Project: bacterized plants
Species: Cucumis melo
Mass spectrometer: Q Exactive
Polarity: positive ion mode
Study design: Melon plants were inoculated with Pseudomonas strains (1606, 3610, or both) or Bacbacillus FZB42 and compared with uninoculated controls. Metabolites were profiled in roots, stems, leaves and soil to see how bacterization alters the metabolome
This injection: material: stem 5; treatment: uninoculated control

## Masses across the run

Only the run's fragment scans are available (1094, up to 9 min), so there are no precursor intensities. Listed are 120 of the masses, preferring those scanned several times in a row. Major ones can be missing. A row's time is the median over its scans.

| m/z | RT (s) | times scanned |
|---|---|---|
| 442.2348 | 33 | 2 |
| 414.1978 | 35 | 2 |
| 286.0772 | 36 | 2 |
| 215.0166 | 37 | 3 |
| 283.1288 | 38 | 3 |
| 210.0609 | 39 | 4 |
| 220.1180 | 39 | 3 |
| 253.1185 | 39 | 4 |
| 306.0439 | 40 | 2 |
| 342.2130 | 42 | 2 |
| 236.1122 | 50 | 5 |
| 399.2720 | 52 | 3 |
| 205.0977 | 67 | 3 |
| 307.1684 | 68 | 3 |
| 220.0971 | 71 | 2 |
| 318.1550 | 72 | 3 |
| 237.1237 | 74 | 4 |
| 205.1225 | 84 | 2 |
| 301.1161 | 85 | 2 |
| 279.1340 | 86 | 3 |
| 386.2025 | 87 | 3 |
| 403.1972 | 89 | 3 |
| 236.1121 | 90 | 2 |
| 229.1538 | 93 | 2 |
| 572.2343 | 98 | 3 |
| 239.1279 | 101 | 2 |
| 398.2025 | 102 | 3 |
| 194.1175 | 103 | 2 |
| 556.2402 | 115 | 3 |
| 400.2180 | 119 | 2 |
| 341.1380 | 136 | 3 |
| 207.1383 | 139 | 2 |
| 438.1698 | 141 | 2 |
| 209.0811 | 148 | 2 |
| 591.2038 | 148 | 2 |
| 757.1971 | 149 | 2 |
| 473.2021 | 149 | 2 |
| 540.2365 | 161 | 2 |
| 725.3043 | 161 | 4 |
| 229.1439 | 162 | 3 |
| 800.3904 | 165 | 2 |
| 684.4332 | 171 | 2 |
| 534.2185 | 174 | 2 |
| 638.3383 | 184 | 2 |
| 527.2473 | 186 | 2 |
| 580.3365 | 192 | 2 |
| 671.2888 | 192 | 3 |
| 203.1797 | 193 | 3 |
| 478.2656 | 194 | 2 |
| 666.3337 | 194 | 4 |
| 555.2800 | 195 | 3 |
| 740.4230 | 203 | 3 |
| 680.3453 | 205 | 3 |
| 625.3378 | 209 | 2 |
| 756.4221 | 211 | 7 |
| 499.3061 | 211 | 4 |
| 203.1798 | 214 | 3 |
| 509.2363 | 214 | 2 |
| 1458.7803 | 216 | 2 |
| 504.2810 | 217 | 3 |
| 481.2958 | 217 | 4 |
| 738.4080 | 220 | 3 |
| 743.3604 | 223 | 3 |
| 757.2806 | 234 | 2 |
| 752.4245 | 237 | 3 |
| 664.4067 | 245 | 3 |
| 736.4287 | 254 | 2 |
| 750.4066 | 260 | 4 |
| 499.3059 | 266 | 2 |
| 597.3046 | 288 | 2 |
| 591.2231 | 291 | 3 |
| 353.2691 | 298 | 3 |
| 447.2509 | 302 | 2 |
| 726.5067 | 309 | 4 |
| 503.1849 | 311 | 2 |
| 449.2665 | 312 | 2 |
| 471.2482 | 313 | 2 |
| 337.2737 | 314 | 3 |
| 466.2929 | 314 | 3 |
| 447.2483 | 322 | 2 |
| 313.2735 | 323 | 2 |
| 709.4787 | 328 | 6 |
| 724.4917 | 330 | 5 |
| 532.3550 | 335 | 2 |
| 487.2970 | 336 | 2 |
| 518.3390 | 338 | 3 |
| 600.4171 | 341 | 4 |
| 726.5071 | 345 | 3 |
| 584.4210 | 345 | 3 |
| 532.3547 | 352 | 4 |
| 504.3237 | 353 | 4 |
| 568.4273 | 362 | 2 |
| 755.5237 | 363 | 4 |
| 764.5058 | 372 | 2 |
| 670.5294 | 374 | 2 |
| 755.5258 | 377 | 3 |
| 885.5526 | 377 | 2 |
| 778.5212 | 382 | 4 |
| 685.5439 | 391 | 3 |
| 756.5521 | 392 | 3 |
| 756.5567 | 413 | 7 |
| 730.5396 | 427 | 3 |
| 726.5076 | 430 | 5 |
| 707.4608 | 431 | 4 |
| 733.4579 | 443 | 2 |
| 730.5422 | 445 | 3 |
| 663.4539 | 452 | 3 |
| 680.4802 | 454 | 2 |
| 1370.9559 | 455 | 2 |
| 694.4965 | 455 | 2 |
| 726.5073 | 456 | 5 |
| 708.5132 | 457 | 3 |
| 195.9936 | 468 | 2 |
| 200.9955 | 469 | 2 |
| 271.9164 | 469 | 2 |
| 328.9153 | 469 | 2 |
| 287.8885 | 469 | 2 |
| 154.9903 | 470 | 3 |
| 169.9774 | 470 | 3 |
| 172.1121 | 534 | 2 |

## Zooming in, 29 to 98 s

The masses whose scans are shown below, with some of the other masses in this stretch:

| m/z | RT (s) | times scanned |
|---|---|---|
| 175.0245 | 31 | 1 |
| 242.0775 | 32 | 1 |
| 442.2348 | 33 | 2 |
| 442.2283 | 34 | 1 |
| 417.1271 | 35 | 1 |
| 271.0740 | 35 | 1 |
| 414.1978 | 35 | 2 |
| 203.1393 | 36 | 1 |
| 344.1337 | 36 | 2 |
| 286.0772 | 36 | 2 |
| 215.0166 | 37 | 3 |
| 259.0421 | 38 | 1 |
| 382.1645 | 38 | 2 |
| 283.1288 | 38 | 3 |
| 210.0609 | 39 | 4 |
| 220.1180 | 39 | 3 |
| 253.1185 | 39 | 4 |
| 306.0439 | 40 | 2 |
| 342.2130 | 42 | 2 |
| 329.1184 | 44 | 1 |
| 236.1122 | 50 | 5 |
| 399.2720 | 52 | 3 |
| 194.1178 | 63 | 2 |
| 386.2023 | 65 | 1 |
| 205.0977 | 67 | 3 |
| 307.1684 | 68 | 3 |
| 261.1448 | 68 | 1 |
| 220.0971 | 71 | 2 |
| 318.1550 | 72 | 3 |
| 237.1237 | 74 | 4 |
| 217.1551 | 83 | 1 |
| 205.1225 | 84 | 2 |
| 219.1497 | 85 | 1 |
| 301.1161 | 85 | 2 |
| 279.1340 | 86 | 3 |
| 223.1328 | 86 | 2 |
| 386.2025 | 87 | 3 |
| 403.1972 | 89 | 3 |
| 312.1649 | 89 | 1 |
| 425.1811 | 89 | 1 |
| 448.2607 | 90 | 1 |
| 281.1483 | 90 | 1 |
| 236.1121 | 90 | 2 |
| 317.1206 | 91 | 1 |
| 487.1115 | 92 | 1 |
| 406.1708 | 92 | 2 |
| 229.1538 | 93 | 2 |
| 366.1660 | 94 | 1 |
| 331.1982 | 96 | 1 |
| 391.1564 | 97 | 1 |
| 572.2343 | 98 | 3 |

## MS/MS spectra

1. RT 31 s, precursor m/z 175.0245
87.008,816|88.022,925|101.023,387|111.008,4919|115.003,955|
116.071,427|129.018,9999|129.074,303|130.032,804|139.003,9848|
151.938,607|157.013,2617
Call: The ion is C6H7O6+. May be an in-source fragment. (p = 1.00).
Peak formulas, by exact mass: 157.013 C6H5O5+ loss of H2O; 129.018 C5H5O4+ loss of CH2O2; 115.003 C4H3O4+ loss of C2H4O2; 111.008 C5H3O3+ loss of CH2O2 + H2O; 87.008 C3H3O3+ loss of C3H4O3

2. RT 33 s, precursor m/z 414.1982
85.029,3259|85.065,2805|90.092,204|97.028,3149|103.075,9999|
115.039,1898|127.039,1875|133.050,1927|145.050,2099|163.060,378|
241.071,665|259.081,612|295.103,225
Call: Ion C16H32NO11+, likely [M+NH4]+ of C16H28O11; structure open. (p = 0.99).
Peak formulas, by exact mass: 145.050 C6H9O4+; 133.050 C5H9O4+; 127.039 C6H7O3+; 115.039 C5H7O3+; 103.075 C5H11O2+; 97.028 C5H5O2+; 85.065 C5H9O+; 85.029 C4H5O2+
Structure candidates for C16H28O11 [M+NH4]+, most likely first: CC(=O)CC(C)OC1OC(COC2OCC(O)C(O)C2O)C(O)C(O)C1O (in silico) (0.13); CCC(C)C(=O)OC1OC(COC2OCC(O)C(O)C2O)C(O)C(O)C1O (0.05); not listed (0.82)

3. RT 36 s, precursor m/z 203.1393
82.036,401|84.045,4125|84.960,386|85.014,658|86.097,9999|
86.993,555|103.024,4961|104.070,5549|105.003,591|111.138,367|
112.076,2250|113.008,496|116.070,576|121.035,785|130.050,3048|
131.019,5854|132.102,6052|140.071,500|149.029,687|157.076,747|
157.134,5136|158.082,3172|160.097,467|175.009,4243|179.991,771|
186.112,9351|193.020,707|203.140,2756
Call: Ion C9H19N2O3+, likely [M+H]+ of C9H18N2O3; structure open. (p = 0.79).
Peak formulas, by exact mass: 203.140 C9H19N2O3+ (precursor); 186.112 C9H16NO3+ loss of NH3; 160.097 C7H14NO3+ loss of C2H5N; 158.082 C7H12NO3+ loss of C2H7N; 157.134 C8H17N2O+ loss of CH2O2; 140.071 C7H10NO2+; 132.102 C6H14NO2+ loss of C3H5NO; 130.050 C5H8NO3+ loss of C4H11N; 116.070 C5H10NO2+ loss of C4H9NO; 112.076 C6H10NO+ loss of C3H9NO2; 104.070 C4H10NO2+ loss of C5H9NO; 86.097 C5H12N+ loss of C4H7NO3; 84.045 C4H6NO+ loss of C5H13NO2
Structure candidates for C9H18N2O3 [M+H]+, most likely first: H-Beta-Ala-Leu-OH, CC(C)CC(NC(=O)CCN)C(=O)O (0.22); Ala-Ile, CCC(C)C(NC(=O)C(C)N)C(=O)O (0.07); not listed (0.71)

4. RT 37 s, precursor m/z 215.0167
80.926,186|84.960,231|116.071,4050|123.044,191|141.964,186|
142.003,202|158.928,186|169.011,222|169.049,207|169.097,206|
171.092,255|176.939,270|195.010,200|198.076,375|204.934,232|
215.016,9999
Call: The ion is C6H8NaO7+. Another ion of the same compound would help confirm this.

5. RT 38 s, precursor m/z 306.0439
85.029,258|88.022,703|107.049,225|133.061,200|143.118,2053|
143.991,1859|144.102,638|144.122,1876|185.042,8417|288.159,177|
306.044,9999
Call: Likely CN(C)C(=S)SC1OC(CO)C(O)C(O)C1O (C9H17NO5S2, [M+Na]+). (p = 0.72).
Peak formulas, by exact mass: 306.044 C9H17NNaO5S2+ (precursor); 144.102 C7H14NO2+ loss of C2H3NaO3S2; 143.991 C3H7NNaS2+ loss of C6H10O5; 88.022 C3H6NS+
Structure candidates for C9H17NO5S2 [M+Na]+, most likely first: CN(C)C(=S)SC1OC(CO)C(O)C(O)C1O (0.72); not listed (0.28)

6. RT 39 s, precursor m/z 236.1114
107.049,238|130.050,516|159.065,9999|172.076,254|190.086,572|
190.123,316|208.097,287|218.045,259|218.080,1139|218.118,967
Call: Likely triacetin, CC(=O)OCC(COC(C)=O)OC(C)=O (C9H14O6, [M+NH4]+). (p = 0.80).
Peak formulas, by exact mass: 159.065 C7H11O4+ loss of C2H7NO2
Structure candidates for C9H14O6 [M+NH4]+, most likely first: triacetin, CC(=O)OCC(COC(C)=O)OC(C)=O (0.80); 1,1-diacetyloxypropan-2-yl acetate, CC(=O)OC(C)C(OC(C)=O)OC(C)=O (0.04); not listed (0.16)

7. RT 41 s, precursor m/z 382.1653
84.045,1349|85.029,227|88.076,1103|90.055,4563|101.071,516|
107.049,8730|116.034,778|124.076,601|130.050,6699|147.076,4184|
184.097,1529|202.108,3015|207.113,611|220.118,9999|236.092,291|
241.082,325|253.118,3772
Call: Small ions: 147.076 C5H11N2O3+, 130.050 C5H8NO3+, 116.034 C4H6NO3+, 101.071 C4H9N2O+, 90.055 C3H8NO2+, 88.076 C4H10NO+, 84.045 C4H6NO+. Formula candidates: C14H28N3O7S+, score 0.09.

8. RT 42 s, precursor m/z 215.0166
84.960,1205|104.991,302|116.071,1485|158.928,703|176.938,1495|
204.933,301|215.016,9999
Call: The ion is C6H8NaO7+. Another ion of the same compound would help confirm this.

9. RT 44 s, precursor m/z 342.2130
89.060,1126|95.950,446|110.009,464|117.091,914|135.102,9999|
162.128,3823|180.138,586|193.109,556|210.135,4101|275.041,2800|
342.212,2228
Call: Small ions: 135.102 C6H15O3+, 89.060 C4H9O2+.

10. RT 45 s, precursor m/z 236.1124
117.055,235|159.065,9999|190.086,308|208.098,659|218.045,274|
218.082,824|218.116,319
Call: [M+NH4]+ of C9H14O6; best candidate, uncertain: triacetin, CC(=O)OCC(COC(C)=O)OC(C)=O. (p = 0.56).
Peak formulas, by exact mass: 159.065 C7H11O4+ loss of C2H7NO2
Structure candidates for C9H14O6 [M+NH4]+, most likely first: triacetin, CC(=O)OCC(COC(C)=O)OC(C)=O (0.56); not listed (0.44)

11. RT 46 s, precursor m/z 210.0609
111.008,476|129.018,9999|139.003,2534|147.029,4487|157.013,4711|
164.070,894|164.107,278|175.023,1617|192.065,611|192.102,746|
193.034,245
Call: Neutral formula C6H8O7 ([M+NH4]+); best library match Citric acid, SMILES O=C(O)CC(O)(CC(=O)O)C(=O)O. Class: Organic acids and derivatives / Carboxylic acids and derivatives.
Peak formulas, by exact mass: 193.034 C6H9O7+ loss of NH3; 175.023 C6H7O6+ loss of H2O + NH3; 157.013 C6H5O5+ loss of 2 H2O + NH3; 147.029 C5H7O5+ loss of CH5NO2; 129.018 C5H5O4+; 111.008 C5H3O3+

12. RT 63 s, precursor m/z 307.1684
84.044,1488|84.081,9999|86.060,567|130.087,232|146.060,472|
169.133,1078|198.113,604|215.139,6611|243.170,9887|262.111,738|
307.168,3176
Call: Formula candidates: C13H27N2O4S+, score 0.72. The first would be C13H26N2O4S as [M+H]+. If C13H27N2O4S+: peaks explained: 262.111 C11H20NO4S+, 243.170 C12H23N2O3+, 215.139 C10H19N2O3+, 198.113 C10H16NO3+, 169.133 C9H17N2O+, 146.060 C9H8NO+, 86.060 C4H8NO+, 84.081 C5H10N+, 84.044 C4H6NO+.

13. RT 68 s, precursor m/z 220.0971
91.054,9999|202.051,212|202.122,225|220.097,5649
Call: Ion formula probably C12H14NO3+. (p = 0.68).
Peak formulas, by exact mass: 220.097 C12H14NO3+ (precursor); 91.054 C7H7+ loss of C5H7NO3

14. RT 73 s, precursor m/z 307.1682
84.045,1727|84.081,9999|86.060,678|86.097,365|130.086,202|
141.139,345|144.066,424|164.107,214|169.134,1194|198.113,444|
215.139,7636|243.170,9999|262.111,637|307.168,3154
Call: Formula candidates: C13H27N2O4S+, score 0.73. The first would be C13H26N2O4S as [M+H]+. If C13H27N2O4S+: fragment formulas: 262.111 C11H20NO4S+, 243.170 C12H23N2O3+, 215.139 C10H19N2O3+, 198.113 C10H16NO3+, 169.134 C9H17N2O+, 144.066 C6H10NO3+, 86.060 C4H8NO+, 84.081 C5H10N+, 84.045 C4H6NO+.

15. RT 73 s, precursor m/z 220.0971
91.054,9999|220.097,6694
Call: The ion is C12H14NO3+. (p = 0.91).
Peak formulas, by exact mass: 220.097 C12H14NO3+ (precursor); 91.054 C7H7+ loss of C5H7NO3

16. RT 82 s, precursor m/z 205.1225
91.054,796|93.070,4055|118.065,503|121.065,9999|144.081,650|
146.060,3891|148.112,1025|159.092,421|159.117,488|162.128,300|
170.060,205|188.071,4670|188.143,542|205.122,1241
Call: The ion is C13H17O2+. A better scan would help confirm this. (p = 0.98).
Peak formulas, by exact mass: 205.122 C13H17O2+ (precursor); 159.117 C12H15+ loss of CH2O2; 121.065 C8H9O+ loss of C5H8O; 93.070 C7H9+ loss of C6H8O2; 91.054 C7H7+ loss of C6H10O2

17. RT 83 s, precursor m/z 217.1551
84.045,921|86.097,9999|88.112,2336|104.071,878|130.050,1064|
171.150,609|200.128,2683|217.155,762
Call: Ion C10H21N2O3+, likely [M+H]+ of C10H20N2O3; structure open. (p = 0.92). Likely class: Carboxylic acids and derivatives.
Peak formulas, by exact mass: 217.155 C10H21N2O3+ (precursor); 200.128 C10H18NO3+ loss of NH3; 171.150 C9H19N2O+ loss of CH2O2; 130.050 C5H8NO3+ loss of C5H13N; 104.071 C4H10NO2+ loss of C6H11NO; 88.112 C5H14N+ loss of C5H7NO3; 86.097 C5H12N+ loss of C5H9NO3; 84.045 C4H6NO+ loss of C6H15NO2

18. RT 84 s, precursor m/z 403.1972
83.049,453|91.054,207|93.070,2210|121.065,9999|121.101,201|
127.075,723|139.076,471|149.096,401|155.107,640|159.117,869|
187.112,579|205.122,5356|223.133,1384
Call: Ion C19H31O9+, likely [M+H]+ of C19H30O9; structure open. (p = 0.84).
Peak formulas, by exact mass: 223.133 C13H19O3+ loss of C6H12O6; 205.122 C13H17O2+ loss of C6H14O7; 187.112 C13H15O+; 159.117 C12H15+; 155.107 C9H15O2+; 149.096 C10H13O+; 139.076 C8H11O2+; 127.075 C7H11O2+; 121.065 C8H9O+; 93.070 C7H9+; 83.049 C5H7O+

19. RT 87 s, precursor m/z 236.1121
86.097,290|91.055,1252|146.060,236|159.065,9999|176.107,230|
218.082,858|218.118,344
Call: Likely triacetin, CC(=O)OCC(COC(C)=O)OC(C)=O (C9H14O6, [M+NH4]+). (p = 0.86).
Peak formulas, by exact mass: 159.065 C7H11O4+ loss of C2H7NO2; 91.055 C7H7+
Structure candidates for C9H14O6 [M+NH4]+, most likely first: triacetin, CC(=O)OCC(COC(C)=O)OC(C)=O (0.86); 1,1-diacetyloxypropan-2-yl acetate, CC(=O)OC(C)C(OC(C)=O)OC(C)=O (0.04); not listed (0.10)

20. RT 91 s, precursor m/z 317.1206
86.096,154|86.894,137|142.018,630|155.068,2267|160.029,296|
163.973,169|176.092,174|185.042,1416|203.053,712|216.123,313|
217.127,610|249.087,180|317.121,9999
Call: Ion C12H22NaO8+, likely [M+Na]+ of C12H22O8; structure open. (p = 0.98).
Peak formulas, by exact mass: 317.121 C12H22NaO8+ (precursor); 203.053 C6H12NaO6+ loss of C6H10O2; 185.042 C6H10NaO5+ loss of C6H12O3; 155.068 C6H12NaO3+ loss of C6H10O5

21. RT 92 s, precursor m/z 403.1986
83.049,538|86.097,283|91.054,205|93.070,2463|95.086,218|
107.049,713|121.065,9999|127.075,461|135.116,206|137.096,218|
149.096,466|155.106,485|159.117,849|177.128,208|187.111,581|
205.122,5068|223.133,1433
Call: Ion C19H31O9+, likely [M+H]+ of C19H30O9; structure open. (p = 0.83).
Peak formulas, by exact mass: 223.133 C13H19O3+ loss of C6H12O6; 205.122 C13H17O2+ loss of C6H14O7; 187.111 C13H15O+; 159.117 C12H15+; 155.106 C9H15O2+; 149.096 C10H13O+; 127.075 C7H11O2+; 121.065 C8H9O+; 107.049 C7H7O+; 93.070 C7H9+; 83.049 C5H7O+

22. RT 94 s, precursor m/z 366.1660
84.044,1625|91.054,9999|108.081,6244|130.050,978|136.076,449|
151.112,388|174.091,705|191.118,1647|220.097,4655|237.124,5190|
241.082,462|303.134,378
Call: Ion C17H24N3O6+, likely [M+H]+ of C17H23N3O6; structure open. (p = 0.99). Likely class: Carboxylic acids and derivatives.
Peak formulas, by exact mass: 241.082 C10H13N2O5+ loss of C7H11NO; 237.124 C12H17N2O3+ loss of C5H7NO3; 220.097 C12H14NO3+ loss of C5H10N2O3; 191.118 C11H15N2O+ loss of C6H9NO5; 174.091 C11H12NO+ loss of C6H12N2O5; 136.076 C8H10NO+; 130.050 C5H8NO3+; 108.081 C7H10N+; 91.054 C7H7+; 84.044 C4H6NO+
Structure candidates for C17H23N3O6 [M+H]+, most likely first: NC(CCC(=O)NC(CCC(=O)NCc1ccccc1)C(=O)O)C(=O)O (in silico) (0.23); not listed (0.77)

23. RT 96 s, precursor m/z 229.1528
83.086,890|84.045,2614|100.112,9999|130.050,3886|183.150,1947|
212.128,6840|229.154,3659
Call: Small ions: 130.050 C5H8NO3+, 100.112 C6H14N+, 84.045 C4H6NO+.

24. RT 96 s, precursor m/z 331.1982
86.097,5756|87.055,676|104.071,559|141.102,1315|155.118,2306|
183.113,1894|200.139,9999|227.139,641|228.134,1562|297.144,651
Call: Ion C14H27N4O5+, likely [M+H]+ of C14H26N4O5; structure open. (p = 0.98).
Peak formulas, by exact mass: 228.134 C10H18N3O3+ loss of C4H9NO2; 227.139 C11H19N2O3+ loss of C3H8N2O2; 200.139 C9H18N3O2+ loss of C5H9NO3; 183.113 C9H15N2O2+ loss of C5H12N2O3; 155.118 C8H15N2O+ loss of C6H12N2O4; 141.102 C7H13N2O+ loss of C7H14N2O4; 104.071 C4H10NO2+; 87.055 C3H7N2O+; 86.097 C5H12N+

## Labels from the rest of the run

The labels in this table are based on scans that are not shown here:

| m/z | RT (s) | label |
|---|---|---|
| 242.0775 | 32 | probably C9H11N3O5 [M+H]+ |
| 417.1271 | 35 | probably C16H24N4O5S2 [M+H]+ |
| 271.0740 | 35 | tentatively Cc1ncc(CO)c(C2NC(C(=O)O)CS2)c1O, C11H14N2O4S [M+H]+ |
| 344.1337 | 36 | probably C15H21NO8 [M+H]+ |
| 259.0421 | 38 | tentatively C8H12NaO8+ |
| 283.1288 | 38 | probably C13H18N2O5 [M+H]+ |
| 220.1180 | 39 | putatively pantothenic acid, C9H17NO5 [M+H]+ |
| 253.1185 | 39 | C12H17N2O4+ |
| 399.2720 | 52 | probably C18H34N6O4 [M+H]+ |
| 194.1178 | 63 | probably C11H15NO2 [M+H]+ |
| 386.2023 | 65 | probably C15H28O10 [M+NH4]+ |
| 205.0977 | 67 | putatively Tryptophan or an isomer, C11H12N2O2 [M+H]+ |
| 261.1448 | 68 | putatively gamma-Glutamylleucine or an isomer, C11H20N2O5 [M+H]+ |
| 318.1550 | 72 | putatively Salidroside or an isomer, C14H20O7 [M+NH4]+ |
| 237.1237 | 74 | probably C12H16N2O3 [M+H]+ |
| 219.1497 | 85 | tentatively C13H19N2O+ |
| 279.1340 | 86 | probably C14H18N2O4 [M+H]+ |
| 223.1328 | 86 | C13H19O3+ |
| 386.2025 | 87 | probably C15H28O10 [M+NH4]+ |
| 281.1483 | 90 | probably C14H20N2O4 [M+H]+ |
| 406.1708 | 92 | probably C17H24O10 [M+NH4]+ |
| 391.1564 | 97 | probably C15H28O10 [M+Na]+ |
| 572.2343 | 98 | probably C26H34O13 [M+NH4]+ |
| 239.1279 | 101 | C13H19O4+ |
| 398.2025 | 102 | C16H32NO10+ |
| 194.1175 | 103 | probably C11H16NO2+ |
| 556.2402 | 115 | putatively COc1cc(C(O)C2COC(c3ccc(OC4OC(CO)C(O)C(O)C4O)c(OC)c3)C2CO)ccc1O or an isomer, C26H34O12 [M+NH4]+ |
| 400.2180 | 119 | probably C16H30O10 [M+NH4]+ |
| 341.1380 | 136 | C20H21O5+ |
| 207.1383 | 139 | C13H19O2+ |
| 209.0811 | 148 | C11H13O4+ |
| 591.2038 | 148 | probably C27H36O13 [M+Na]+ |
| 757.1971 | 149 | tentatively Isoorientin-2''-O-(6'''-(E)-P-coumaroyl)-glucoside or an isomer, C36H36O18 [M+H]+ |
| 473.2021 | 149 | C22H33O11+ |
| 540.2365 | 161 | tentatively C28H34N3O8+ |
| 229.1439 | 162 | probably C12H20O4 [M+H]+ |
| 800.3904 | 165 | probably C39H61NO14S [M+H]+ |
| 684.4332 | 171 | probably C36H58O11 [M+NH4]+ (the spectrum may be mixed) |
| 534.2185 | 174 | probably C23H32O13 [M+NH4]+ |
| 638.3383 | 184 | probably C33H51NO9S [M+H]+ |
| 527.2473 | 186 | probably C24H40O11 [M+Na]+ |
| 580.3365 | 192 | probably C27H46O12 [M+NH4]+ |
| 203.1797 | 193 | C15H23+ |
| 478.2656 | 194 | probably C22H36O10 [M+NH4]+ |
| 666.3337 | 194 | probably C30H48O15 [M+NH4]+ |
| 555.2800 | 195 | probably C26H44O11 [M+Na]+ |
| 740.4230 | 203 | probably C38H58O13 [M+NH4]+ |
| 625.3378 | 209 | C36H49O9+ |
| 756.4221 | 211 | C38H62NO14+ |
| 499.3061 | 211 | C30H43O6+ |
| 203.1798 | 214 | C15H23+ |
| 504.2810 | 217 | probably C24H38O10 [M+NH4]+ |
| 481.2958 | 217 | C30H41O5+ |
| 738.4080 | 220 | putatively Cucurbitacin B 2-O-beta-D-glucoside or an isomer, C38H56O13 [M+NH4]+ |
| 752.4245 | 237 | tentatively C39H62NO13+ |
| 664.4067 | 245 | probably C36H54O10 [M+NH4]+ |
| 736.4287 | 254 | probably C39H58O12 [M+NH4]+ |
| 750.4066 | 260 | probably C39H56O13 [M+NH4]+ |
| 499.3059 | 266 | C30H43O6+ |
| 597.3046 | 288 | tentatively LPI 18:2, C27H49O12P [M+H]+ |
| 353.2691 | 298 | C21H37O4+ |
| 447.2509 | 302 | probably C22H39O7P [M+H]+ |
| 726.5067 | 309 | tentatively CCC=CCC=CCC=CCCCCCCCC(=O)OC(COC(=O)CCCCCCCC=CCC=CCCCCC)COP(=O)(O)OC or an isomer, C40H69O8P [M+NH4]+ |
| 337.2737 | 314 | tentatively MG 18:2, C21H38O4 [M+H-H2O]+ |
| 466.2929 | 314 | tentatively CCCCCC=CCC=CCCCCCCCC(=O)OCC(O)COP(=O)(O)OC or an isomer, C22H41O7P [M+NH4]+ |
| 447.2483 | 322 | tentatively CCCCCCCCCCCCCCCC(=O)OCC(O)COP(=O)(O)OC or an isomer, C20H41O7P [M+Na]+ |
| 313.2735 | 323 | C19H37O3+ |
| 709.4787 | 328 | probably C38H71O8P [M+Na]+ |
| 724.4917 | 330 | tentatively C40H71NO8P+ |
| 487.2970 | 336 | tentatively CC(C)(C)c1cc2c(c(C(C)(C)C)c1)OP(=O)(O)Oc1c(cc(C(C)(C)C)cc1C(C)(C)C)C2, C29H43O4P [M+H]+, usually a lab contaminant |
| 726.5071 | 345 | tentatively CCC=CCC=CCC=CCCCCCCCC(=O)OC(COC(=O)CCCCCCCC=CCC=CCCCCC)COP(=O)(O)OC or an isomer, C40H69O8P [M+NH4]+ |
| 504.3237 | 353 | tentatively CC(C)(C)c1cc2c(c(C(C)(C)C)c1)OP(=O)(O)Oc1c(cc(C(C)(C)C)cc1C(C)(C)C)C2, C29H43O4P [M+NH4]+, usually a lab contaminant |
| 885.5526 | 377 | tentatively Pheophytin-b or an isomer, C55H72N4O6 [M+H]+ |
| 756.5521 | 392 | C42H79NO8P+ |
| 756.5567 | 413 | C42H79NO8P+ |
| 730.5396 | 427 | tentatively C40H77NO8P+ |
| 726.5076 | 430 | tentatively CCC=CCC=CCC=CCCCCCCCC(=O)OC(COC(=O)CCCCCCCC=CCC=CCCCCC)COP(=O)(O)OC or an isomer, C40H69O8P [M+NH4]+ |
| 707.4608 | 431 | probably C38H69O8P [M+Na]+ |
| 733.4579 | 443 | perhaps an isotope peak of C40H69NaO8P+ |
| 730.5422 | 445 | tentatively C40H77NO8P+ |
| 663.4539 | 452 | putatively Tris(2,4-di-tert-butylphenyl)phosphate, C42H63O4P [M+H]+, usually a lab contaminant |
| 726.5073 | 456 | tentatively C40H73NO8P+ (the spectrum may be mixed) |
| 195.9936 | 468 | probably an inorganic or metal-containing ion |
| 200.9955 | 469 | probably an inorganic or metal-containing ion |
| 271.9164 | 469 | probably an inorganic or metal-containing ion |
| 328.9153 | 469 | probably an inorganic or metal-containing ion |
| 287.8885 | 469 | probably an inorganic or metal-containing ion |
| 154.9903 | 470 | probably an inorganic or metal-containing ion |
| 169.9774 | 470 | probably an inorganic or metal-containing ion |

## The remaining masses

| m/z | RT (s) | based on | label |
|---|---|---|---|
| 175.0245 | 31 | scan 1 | C6H7O6+ |
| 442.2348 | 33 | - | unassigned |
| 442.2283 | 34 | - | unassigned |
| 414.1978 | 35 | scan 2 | probably C16H28O11 [M+NH4]+ |
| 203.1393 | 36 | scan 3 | probably C9H18N2O3 [M+H]+ |
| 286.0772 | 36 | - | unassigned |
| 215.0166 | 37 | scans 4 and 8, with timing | probably [M+Na]+ of the molecule that gives 210.0609 (putatively Citric acid) |
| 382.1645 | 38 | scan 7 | unassigned |
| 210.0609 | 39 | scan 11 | putatively Citric acid, C6H8O7 [M+NH4]+ |
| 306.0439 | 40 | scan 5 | likely CN(C)C(=S)SC1OC(CO)C(O)C(O)C1O, C9H17NO5S2 [M+Na]+ |
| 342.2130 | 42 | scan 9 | unassigned |
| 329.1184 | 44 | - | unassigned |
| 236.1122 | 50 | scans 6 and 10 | likely triacetin, C9H14O6 [M+NH4]+ |
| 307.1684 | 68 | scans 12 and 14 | unassigned |
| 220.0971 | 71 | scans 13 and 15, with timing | probably [M+H-NH3]+ of the molecule that gives 237.1237 (C12H16N2O3) |
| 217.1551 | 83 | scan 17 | probably C10H20N2O3 [M+H]+ |
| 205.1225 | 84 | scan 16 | probably C13H17O2+ |
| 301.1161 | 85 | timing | probably [M+Na]+ of the molecule that gives 279.1340 (C14H18N2O4) |
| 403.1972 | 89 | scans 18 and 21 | probably C19H30O9 [M+H]+ |
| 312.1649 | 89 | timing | probably [M+NH4]+ of the molecule that gives 317.1206 (C12H22O8) |
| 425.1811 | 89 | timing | probably [M+Na]+ of the molecule that gives 403.1972 (C19H30O9) |
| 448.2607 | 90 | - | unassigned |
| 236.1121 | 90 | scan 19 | likely triacetin, C9H14O6 [M+NH4]+ |
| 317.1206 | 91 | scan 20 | probably C12H22O8 [M+Na]+ |
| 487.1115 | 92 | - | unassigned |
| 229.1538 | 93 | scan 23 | unassigned |
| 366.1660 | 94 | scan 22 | probably C17H23N3O6 [M+H]+ |
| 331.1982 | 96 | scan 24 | probably C14H26N4O5 [M+H]+ |
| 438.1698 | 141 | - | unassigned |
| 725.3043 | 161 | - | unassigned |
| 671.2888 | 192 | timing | probably [M+Na]+ of the molecule that gives 666.3337 (C30H48O15) |
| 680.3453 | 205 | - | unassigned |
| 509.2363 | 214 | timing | probably [M+Na]+ of the molecule that gives 504.2810 (C24H38O10) |
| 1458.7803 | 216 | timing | probably [2M+NH4]+ of the molecule that gives 738.4080 (putatively Cucurbitacin B 2-O-beta-D-glucoside or an isomer) |
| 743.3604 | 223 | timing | probably [M+Na]+ of the molecule that gives 738.4080 (putatively Cucurbitacin B 2-O-beta-D-glucoside or an isomer) |
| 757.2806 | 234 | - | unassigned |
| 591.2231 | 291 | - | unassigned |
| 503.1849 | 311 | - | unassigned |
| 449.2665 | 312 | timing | probably [M+H]+ of the molecule that gives 466.2929 (tentatively CCCCCC=CCC=CCCCCCCCC(=O)OCC(O)COP(=O)(O)OC or an isomer) |
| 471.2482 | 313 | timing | probably [M+Na]+ of the molecule that gives 466.2929 (tentatively CCCCCC=CCC=CCCCCCCCC(=O)OCC(O)COP(=O)(O)OC or an isomer) |
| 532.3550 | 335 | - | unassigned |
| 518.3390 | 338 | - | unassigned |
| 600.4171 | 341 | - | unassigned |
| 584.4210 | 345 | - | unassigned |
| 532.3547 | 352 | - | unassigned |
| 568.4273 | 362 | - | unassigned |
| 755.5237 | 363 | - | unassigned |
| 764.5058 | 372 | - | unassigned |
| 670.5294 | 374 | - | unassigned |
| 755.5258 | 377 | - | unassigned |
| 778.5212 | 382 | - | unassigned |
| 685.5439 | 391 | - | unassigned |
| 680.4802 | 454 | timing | probably [M+NH4]+ of the molecule that gives 663.4539 (putatively Tris(2,4-di-tert-butylphenyl)phosphate), usually a lab contaminant |
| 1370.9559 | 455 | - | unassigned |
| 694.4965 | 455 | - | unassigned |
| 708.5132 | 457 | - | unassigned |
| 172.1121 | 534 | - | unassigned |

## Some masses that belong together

- At 39 s, 2 masses probably come from one molecule, putatively Citric acid (C6H8O7): 210.0609 [M+NH4]+ and 215.0166 [M+Na]+.
- At 74 s, 2 masses probably come from one molecule, C12H16N2O3: 237.1237 [M+H]+ and 220.0971 [M+H-NH3]+.
- At 86 s, 2 masses probably come from one molecule, C14H18N2O4: 279.1340 [M+H]+ and 301.1161 [M+Na]+.
- At 89 s, 2 masses probably come from one molecule, C19H30O9: 403.1972 [M+H]+ and 425.1811 [M+Na]+.
- At 91 s, 2 masses probably come from one molecule, C12H22O8: 317.1206 [M+Na]+ and 312.1649 [M+NH4]+.
- At 194 s, 2 masses probably come from one molecule, C30H48O15: 666.3337 [M+NH4]+ and 671.2888 [M+Na]+.
- At 217 s, 2 masses probably come from one molecule, C24H38O10: 504.2810 [M+NH4]+ and 509.2363 [M+Na]+.
- At 220 s, 3 masses probably come from one molecule, putatively Cucurbitacin B 2-O-beta-D-glucoside or an isomer (C38H56O13): 738.4080 [M+NH4]+, 743.3604 [M+Na]+ and 1458.7803 [2M+NH4]+.
- At 314 s, 3 masses probably come from one molecule, tentatively CCCCCC=CCC=CCCCCCCCC(=O)OCC(O)COP(=O)(O)OC or an isomer (C22H41O7P): 466.2929 [M+NH4]+, 449.2665 [M+H]+ and 471.2482 [M+Na]+.
- At 452 s, 2 masses probably come from one molecule, putatively Tris(2,4-di-tert-butylphenyl)phosphate (C42H63O4P), usually a lab contaminant: 663.4539 [M+H]+ and 680.4802 [M+NH4]+.